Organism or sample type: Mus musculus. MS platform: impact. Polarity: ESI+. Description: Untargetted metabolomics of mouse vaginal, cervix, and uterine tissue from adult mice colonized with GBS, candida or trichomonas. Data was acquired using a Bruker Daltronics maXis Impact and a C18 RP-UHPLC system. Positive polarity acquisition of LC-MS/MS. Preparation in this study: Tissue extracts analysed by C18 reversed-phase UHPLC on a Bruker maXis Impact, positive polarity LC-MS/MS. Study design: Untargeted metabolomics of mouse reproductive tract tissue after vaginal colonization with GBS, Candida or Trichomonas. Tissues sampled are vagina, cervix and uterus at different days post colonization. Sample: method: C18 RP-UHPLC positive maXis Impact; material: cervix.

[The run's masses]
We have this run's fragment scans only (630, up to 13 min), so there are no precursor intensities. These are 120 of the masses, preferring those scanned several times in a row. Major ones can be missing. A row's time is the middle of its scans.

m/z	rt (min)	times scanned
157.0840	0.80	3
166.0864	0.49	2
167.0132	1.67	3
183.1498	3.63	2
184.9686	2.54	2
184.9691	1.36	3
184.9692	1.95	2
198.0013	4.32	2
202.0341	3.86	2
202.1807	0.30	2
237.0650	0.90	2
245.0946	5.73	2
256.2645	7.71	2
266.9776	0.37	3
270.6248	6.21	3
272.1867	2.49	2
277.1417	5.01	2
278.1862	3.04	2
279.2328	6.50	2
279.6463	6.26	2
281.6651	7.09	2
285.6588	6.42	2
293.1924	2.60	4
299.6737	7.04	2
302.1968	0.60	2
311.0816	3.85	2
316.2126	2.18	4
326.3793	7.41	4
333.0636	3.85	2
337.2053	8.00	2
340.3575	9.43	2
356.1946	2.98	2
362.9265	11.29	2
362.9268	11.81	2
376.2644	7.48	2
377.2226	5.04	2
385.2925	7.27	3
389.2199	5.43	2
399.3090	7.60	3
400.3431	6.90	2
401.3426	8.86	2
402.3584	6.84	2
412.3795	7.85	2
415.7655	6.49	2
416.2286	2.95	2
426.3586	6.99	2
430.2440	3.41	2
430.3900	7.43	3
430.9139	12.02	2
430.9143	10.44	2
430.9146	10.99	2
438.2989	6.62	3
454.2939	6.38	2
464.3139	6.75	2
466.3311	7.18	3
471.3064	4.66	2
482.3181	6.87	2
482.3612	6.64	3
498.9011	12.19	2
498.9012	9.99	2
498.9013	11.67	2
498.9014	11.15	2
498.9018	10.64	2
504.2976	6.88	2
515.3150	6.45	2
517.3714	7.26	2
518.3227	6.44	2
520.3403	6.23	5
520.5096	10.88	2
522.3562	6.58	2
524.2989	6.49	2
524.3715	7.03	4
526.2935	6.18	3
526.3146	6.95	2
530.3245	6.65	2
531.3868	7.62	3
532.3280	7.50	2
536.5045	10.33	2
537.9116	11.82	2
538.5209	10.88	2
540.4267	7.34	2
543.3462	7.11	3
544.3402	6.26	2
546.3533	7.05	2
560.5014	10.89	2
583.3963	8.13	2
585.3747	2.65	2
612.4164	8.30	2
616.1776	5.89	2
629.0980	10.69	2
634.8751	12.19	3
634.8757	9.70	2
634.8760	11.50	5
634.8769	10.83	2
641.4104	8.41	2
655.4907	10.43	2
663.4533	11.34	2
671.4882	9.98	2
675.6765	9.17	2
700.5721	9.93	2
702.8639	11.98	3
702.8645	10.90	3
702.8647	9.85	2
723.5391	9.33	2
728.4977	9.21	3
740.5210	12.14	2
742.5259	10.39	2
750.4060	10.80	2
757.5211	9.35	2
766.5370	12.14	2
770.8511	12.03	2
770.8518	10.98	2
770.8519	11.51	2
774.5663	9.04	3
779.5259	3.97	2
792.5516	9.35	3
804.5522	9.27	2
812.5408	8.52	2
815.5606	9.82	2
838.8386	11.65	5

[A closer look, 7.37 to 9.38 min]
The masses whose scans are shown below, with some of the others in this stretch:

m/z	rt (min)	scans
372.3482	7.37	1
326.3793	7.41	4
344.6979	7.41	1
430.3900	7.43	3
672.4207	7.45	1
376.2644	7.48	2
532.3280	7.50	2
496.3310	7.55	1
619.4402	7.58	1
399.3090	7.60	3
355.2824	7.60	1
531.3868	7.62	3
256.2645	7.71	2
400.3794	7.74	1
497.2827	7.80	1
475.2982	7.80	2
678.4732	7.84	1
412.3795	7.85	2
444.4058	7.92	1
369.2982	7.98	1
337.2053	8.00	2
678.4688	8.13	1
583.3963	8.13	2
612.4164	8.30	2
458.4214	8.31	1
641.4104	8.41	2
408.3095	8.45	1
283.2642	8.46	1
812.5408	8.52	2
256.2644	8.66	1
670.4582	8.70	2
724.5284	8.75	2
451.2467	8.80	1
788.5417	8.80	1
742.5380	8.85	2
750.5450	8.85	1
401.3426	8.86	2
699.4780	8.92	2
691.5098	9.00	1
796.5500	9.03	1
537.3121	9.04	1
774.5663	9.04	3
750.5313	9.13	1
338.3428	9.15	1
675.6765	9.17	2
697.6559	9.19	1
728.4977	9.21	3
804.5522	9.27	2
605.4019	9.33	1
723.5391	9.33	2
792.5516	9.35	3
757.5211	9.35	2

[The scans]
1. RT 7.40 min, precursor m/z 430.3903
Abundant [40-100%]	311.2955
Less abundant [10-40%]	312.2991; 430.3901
Tentatively bis(2-hydroxyethyl)-methyl-(2-octadecanoyloxyethyl)azanium, CCCCCCCCCCCCCCCCCC(=O)OCC[N+](C)(CCO)CCO or a related isomer (C25H52NO4, [M]+).
Fragment ions: 311.2955: C20H39O2+ | 430.3901: precursor

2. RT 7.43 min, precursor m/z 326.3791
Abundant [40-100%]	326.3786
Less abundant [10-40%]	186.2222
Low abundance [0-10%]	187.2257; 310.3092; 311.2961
[M]+ of C22H48N; probably Didecyl-dimethylammonium, CCCCCCCCCC[N+](C)(C)CCCCCCCCCC or a near isomer.
Fragment ions: 186.2222: C12H28N+ | 326.3786: precursor

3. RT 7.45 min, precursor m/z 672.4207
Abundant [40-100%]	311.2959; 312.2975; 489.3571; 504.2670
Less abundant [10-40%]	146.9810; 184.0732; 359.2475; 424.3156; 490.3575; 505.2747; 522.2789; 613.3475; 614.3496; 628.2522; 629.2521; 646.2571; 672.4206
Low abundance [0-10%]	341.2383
Best ion formula, uncertain: C33H64NNaO9P+.
Fragment ions: 146.9810: C3HNO6+• | 311.2959: C20H39O2+ | 613.3475: C30H55NaO9P+

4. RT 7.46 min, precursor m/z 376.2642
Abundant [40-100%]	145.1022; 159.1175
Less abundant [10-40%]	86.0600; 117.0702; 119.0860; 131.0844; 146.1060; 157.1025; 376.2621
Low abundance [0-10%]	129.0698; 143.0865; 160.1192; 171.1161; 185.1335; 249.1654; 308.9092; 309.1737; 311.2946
Likely formula C26H33NO ([M+H]+, ion C26H34NO+).
Fragment ions: 86.0600: C4H8NO+ | 117.0702: C9H9+ | 119.0860: C9H11+ | 129.0698: C10H9+ | 143.0865: C11H11+ | 145.1022: C11H13+ | 157.1025: C12H13+ | 159.1175: C12H15+ | 185.1335: C14H17+ | 249.1654: C19H21+ | 376.2621: precursor

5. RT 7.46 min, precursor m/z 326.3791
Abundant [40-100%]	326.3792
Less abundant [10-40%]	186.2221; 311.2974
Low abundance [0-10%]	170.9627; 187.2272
Tentatively Didecyl-dimethylammonium, CCCCCCCCCC[N+](C)(C)CCCCCCCCCC or a related isomer (C22H48N, [M]+).
Fragment ions: 186.2221: C12H28N+ | 326.3792: precursor

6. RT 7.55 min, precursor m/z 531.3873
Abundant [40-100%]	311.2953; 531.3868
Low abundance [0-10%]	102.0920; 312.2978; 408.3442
Likely formula C27H56O8 ([M+Na]+, ion C27H56NaO8+). Another ion of the same compound would help confirm this.
Fragment ions: 311.2953: C20H39O2+ | 531.3868: precursor

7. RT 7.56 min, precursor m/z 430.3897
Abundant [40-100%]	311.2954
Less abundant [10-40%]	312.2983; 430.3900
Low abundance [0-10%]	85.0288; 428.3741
Tentatively bis(2-hydroxyethyl)-methyl-(2-octadecanoyloxyethyl)azanium, CCCCCCCCCCCCCCCCCC(=O)OCC[N+](C)(CCO)CCO or a related isomer (C25H52NO4, [M]+).
Fragment ions: 85.0288: C4H5O2+ | 311.2954: C20H39O2+ | 430.3900: precursor

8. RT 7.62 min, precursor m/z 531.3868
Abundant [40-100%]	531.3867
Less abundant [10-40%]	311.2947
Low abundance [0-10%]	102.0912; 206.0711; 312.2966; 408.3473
Best ion formula, uncertain: C27H56NaO8+. Another ion of the same compound would help confirm this.
Fragment ions: 311.2947: C20H39O2+ | 531.3867: precursor

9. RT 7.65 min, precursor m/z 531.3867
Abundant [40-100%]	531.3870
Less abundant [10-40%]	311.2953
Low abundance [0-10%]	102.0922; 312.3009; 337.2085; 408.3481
Best ion formula, uncertain: C27H56NaO8+. Another ion of the same compound would help confirm this.
Fragment ions: 311.2953: C20H39O2+ | 531.3870: precursor

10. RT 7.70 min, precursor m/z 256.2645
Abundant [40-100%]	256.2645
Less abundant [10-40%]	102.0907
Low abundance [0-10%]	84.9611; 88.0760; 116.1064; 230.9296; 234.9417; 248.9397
Likely formula C16H33NO ([M+H]+, ion C16H34NO+). This scan alone may not settle the call.
Fragment ions: 88.0760: C4H10NO+ | 102.0907: C5H12NO+ | 116.1064: C6H14NO+ | 256.2645: precursor
Chance of each structure for C16H33NO [M+H]+: Palmitamide, CCCCCCCCCCCCCCCC(N)=O, p=0.26 | N-tetradecylacetamide, CCCCCCCCCCCCCCNC(C)=O, p=0.03 | other, p=0.71

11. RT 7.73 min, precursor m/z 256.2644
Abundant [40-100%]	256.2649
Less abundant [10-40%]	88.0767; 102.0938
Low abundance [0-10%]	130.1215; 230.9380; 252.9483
Likely formula C16H33NO ([M+H]+, ion C16H34NO+).

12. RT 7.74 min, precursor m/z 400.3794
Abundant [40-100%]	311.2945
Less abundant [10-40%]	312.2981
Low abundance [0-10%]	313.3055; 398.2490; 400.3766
Ion formula C24H50NO3+; adduct and structure open. This scan alone may not settle the call.
Fragment ions: 311.2945: C20H39O2+ | 400.3766: precursor
Chance of each structure for C24H50NO3 [M]+: 2-hydroxyethyl-dimethyl-(2-octadecanoyloxyethyl)azanium, CCCCCCCCCCCCCCCCCC(=O)OCC[N+](C)(C)CCO, p=0.29 | other, p=0.71

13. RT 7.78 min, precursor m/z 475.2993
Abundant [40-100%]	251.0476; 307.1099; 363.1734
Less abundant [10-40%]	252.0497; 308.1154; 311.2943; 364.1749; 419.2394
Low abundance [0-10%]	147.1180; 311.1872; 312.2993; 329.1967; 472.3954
Likely formula C28H43O4P ([M+H]+, ion C28H44O4P+).
Fragment ions: 147.1180: C11H15+ | 251.0476: C12H12O4P+ | 307.1099: C16H20O4P+ | 363.1734: C20H28O4P+

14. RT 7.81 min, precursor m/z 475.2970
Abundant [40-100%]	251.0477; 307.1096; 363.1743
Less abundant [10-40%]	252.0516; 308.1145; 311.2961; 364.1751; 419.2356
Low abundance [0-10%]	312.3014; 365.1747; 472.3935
Likely formula C28H43O4P ([M+H]+, ion C28H44O4P+). Class: Organic phosphoric acids and derivatives.
Fragment ions: 251.0477: C12H12O4P+ | 307.1096: C16H20O4P+ | 363.1743: C20H28O4P+ | 419.2356: C24H36O4P+

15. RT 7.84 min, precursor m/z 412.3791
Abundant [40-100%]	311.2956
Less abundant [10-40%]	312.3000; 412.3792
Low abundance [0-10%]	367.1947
Best ion formula, uncertain: C25H50NO3+.
Fragment ions: 311.2956: C20H39O2+ | 412.3792: precursor
Chance of each structure for C25H50NO3 [M]+: 2-(4-methylmorpholin-4-ium-4-yl)ethyl octadecanoate, CCCCCCCCCCCCCCCCCC(=O)OCC[N+]1(C)CCOCC1, p=0.24 | other, p=0.76

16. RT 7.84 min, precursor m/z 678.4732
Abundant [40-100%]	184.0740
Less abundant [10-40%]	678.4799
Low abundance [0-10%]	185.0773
Likely formula C35H68NO9P ([M+H]+, ion C35H69NO9P+).
Fragment ions: 184.0740: C5H15NO4P+ | 678.4799: precursor

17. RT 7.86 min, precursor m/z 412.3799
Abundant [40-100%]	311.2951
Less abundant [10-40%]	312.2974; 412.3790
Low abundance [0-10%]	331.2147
Tentative formulas, best first: C25H50NO3+ 0.19.

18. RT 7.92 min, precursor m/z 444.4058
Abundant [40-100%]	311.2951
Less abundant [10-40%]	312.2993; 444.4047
Best ion formula, uncertain: C26H54NO4+.
Fragment ions: 311.2951: C20H39O2+ | 444.4047: precursor
Chance of each structure for C26H54NO4 [M]+: CCCCCCCCCCCCCCCCCC(=O)OCC[N+](C)(C)CCOCCO (in silico), p=0.11 | other, p=0.89

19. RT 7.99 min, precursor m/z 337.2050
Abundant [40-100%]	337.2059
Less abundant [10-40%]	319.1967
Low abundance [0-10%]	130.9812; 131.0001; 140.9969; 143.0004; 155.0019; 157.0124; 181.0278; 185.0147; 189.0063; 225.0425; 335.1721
Best ion formula, uncertain: C19H30ClN2O+. This scan alone may not settle the call.

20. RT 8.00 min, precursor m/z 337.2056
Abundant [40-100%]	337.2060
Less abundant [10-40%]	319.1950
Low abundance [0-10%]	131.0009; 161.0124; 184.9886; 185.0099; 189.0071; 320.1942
Best ion formula, uncertain: C19H30ClN2O+. This scan alone may not settle the call.

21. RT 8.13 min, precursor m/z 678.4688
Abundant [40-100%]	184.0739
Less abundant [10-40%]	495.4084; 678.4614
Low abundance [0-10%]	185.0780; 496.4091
Likely formula C35H68NO9P ([M+H]+, ion C35H69NO9P+). Class: Glycerophospholipids.
Fragment ions: 184.0739: C5H15NO4P+

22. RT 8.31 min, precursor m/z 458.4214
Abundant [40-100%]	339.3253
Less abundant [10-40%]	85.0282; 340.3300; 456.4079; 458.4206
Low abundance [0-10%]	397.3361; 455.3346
Tentative formulas, best first: C27H56NO4+ 0.77. Assuming C27H56NO4+: assigned product ions: 339.3253 C22H43O2+, 85.0282 C4H5O2+.

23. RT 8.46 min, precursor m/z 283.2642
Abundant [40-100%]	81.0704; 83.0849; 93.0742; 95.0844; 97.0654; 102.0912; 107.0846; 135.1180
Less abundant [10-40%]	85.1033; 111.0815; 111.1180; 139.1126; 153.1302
Ion formula C18H35O2+; adduct and structure open. This scan alone may not settle the call.
Fragment ions: 81.0704: C6H9+ | 83.0849: C6H11+ | 97.0654: C6H9O+ | 111.0815: C7H11O+ | 111.1180: C8H15+ | 135.1180: C10H15+ | 139.1126: C9H15O+

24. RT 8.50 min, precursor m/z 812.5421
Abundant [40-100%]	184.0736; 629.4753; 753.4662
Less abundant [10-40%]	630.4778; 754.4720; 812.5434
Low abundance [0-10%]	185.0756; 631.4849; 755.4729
Best ion formula, uncertain: C42H80NNaO10P+. Class: Glycerophospholipids.
Fragment ions: 753.4662: C39H71NaO10P+ | 812.5434: precursor

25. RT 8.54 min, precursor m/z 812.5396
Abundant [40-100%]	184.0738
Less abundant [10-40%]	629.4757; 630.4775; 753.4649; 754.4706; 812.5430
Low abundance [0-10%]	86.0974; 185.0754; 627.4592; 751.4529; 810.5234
Best ion formula, uncertain: C42H80NNaO10P+.
Fragment ions: 86.0974: C5H12N+ | 812.5430: precursor

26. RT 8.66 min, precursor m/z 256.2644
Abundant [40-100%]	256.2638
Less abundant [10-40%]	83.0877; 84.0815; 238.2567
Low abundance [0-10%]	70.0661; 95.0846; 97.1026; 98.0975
Ion formula C16H34NO+; adduct and structure open. This scan alone may not settle the call.

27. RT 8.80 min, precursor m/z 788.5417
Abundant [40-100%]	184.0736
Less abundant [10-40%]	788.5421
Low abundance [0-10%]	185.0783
Probably PS 36:2, C42H78NO10P, as [M+H]+.
Fragment ions: 184.0736: C5H15NO4P+ | 788.5421: precursor

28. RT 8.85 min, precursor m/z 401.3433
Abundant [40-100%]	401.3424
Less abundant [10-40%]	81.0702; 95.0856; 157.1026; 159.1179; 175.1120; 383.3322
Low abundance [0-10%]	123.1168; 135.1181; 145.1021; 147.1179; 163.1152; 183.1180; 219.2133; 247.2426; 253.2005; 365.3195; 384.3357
Likely formula C27H44O2 ([M+H]+, ion C27H45O2+).
Fragment ions: 81.0702: C6H9+ | 95.0856: C7H11+ | 123.1168: C9H15+ | 135.1181: C10H15+ | 145.1021: C11H13+ | 147.1179: C11H15+ | 157.1026: C12H13+ | 159.1179: C12H15+ | 175.1120: C12H15O+ | 183.1180: C14H15+ | 247.2426: C18H31+ | 383.3322: C27H43O+ | 401.3424: precursor

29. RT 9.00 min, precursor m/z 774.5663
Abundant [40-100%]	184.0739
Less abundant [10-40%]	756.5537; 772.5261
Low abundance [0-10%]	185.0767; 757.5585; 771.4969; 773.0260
A weak lead: PC 34:2;O, C42H80NO9P, [M+H]+.
Fragment ions: 184.0739: C5H15NO4P+ | 756.5537: C42H79NO8P+

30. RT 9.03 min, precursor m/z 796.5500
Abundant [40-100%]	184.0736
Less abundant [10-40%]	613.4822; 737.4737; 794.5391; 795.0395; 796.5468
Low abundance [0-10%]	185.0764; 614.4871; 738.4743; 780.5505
Elutes with scan 29, and the two masses fit one molecule, C42H80NO9P, as [M+H]+ there and [M+Na]+ here. So this ion is probably C42H80NNaO9P+.
Fragment ions: 737.4737: C39H71NaO9P+ | 796.5468: precursor

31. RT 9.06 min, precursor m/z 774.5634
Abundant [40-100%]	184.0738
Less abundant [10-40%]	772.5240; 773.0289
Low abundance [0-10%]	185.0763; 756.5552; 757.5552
Likely formula C42H80NO9P ([M+H]+, ion C42H81NO9P+). Class: Glycerophospholipids. This scan alone may not settle the call.
Fragment ions: 184.0738: C5H15NO4P+ | 756.5552: C42H79NO8P+

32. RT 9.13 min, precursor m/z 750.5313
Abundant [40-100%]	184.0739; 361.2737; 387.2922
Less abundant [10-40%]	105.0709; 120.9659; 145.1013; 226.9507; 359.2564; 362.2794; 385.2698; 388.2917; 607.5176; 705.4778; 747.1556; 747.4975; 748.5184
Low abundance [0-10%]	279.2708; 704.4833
Small ions: 145.1013 C11H13+, 105.0709 C8H9+.

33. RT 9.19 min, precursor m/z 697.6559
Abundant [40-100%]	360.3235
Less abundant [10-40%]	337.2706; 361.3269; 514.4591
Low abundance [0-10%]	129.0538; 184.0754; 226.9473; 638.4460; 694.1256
Best ion formula, uncertain: C44H86N2NaO2+. This scan alone may not settle the call.
Fragment ions: 360.3235: C22H43NNaO+ | 514.4591: C32H61NNaO2+

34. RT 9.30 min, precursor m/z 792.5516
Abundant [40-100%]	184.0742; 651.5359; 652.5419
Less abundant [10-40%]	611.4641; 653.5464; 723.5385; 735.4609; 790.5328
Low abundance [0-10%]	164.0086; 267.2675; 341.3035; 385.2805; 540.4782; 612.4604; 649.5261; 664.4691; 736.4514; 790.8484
Best ion formula, uncertain: C45H79NO8P+.
Fragment ions: 184.0742: C5H15NO4P+ | 540.4782: C36H62NO2+ | 611.4641: C32H68O8P+ | 612.4604: C31H67NO8P+ | 651.5359: C43H71O4+ | 664.4691: C38H67NO6P+

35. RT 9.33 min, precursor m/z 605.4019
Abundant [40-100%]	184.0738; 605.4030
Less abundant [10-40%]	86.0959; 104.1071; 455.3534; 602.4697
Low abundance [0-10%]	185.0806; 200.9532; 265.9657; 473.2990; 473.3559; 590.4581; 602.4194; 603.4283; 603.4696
Small ions: 104.1071 C5H14NO+, 86.0959 C5H12N+. Possible markers: 104.1071 (choline).

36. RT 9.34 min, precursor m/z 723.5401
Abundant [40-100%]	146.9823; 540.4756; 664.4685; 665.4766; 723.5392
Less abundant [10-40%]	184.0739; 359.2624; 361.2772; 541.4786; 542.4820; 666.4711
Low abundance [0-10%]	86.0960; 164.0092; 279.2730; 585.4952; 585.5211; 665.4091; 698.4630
Likely formula C39H77N2O6P ([M+Na]+, ion C39H77N2NaO6P+). This scan alone may not settle the call.
Fragment ions: 86.0960: C5H12N+ | 146.9823: C2H5NaO4P+ | 164.0092: C2H8NNaO4P+ | 540.4756: C34H63NNaO2+ | 664.4685: C36H68NNaO6P+ | 723.5392: precursor

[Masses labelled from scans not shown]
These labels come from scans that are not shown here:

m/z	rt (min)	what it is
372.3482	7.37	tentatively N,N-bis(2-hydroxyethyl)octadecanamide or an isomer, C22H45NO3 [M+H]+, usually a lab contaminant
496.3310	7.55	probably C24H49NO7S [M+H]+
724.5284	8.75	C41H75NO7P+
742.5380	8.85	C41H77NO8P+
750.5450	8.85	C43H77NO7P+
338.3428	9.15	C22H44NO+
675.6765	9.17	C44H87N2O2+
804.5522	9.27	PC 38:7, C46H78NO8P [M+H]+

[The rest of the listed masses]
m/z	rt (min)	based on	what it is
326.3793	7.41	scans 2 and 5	likely Didecyl-dimethylammonium or an isomer, C22H48N [M]+, usually a lab contaminant
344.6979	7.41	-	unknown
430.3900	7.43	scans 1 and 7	tentatively bis(2-hydroxyethyl)-methyl-(2-octadecanoyloxyethyl)azanium or an isomer, C25H52NO4 [M]+, usually a lab contaminant
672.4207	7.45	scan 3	tentatively C33H64NNaO9P+
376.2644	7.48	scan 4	probably C26H33NO [M+H]+
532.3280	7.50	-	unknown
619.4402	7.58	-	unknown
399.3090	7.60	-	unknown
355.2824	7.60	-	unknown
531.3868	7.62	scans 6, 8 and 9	probably C27H56O8 [M+Na]+
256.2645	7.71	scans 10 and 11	probably C16H33NO [M+H]+
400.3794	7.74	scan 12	probably C24H50NO3+
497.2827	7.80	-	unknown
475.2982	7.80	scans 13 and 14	probably C28H43O4P [M+H]+
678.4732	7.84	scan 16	probably C35H68NO9P [M+H]+
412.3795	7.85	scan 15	tentatively C25H50NO3+
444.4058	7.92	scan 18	tentatively C26H54NO4+
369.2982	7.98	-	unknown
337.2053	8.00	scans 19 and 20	tentatively C19H30ClN2O+
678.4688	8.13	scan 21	probably C35H68NO9P [M+H]+
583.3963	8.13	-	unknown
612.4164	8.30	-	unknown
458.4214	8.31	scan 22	unknown
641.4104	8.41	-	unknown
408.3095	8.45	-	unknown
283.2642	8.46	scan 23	probably C18H35O2+
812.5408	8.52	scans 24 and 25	tentatively C42H80NNaO10P+
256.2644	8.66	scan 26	probably C16H34NO+
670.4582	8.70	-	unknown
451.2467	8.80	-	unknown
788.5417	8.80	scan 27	likely PS 36:2, C42H78NO10P [M+H]+
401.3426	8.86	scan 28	probably C27H44O2 [M+H]+
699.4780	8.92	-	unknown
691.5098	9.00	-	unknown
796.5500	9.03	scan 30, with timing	probably [M+Na]+ of the molecule that gives 774.5663 (tentatively PC 34:2;O)
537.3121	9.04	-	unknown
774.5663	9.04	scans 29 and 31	tentatively PC 34:2;O, C42H80NO9P [M+H]+
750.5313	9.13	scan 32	unknown
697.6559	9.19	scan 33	tentatively C44H86N2NaO2+
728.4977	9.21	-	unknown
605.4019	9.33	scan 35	unknown
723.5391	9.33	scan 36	probably C39H77N2O6P [M+Na]+
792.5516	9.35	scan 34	tentatively C45H79NO8P+
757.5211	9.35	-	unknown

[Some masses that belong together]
- At 9.04 min, 2 masses probably come from one molecule, tentatively PC 34:2;O (C42H80NO9P): 774.5663 [M+H]+ and 796.5500 [M+Na]+.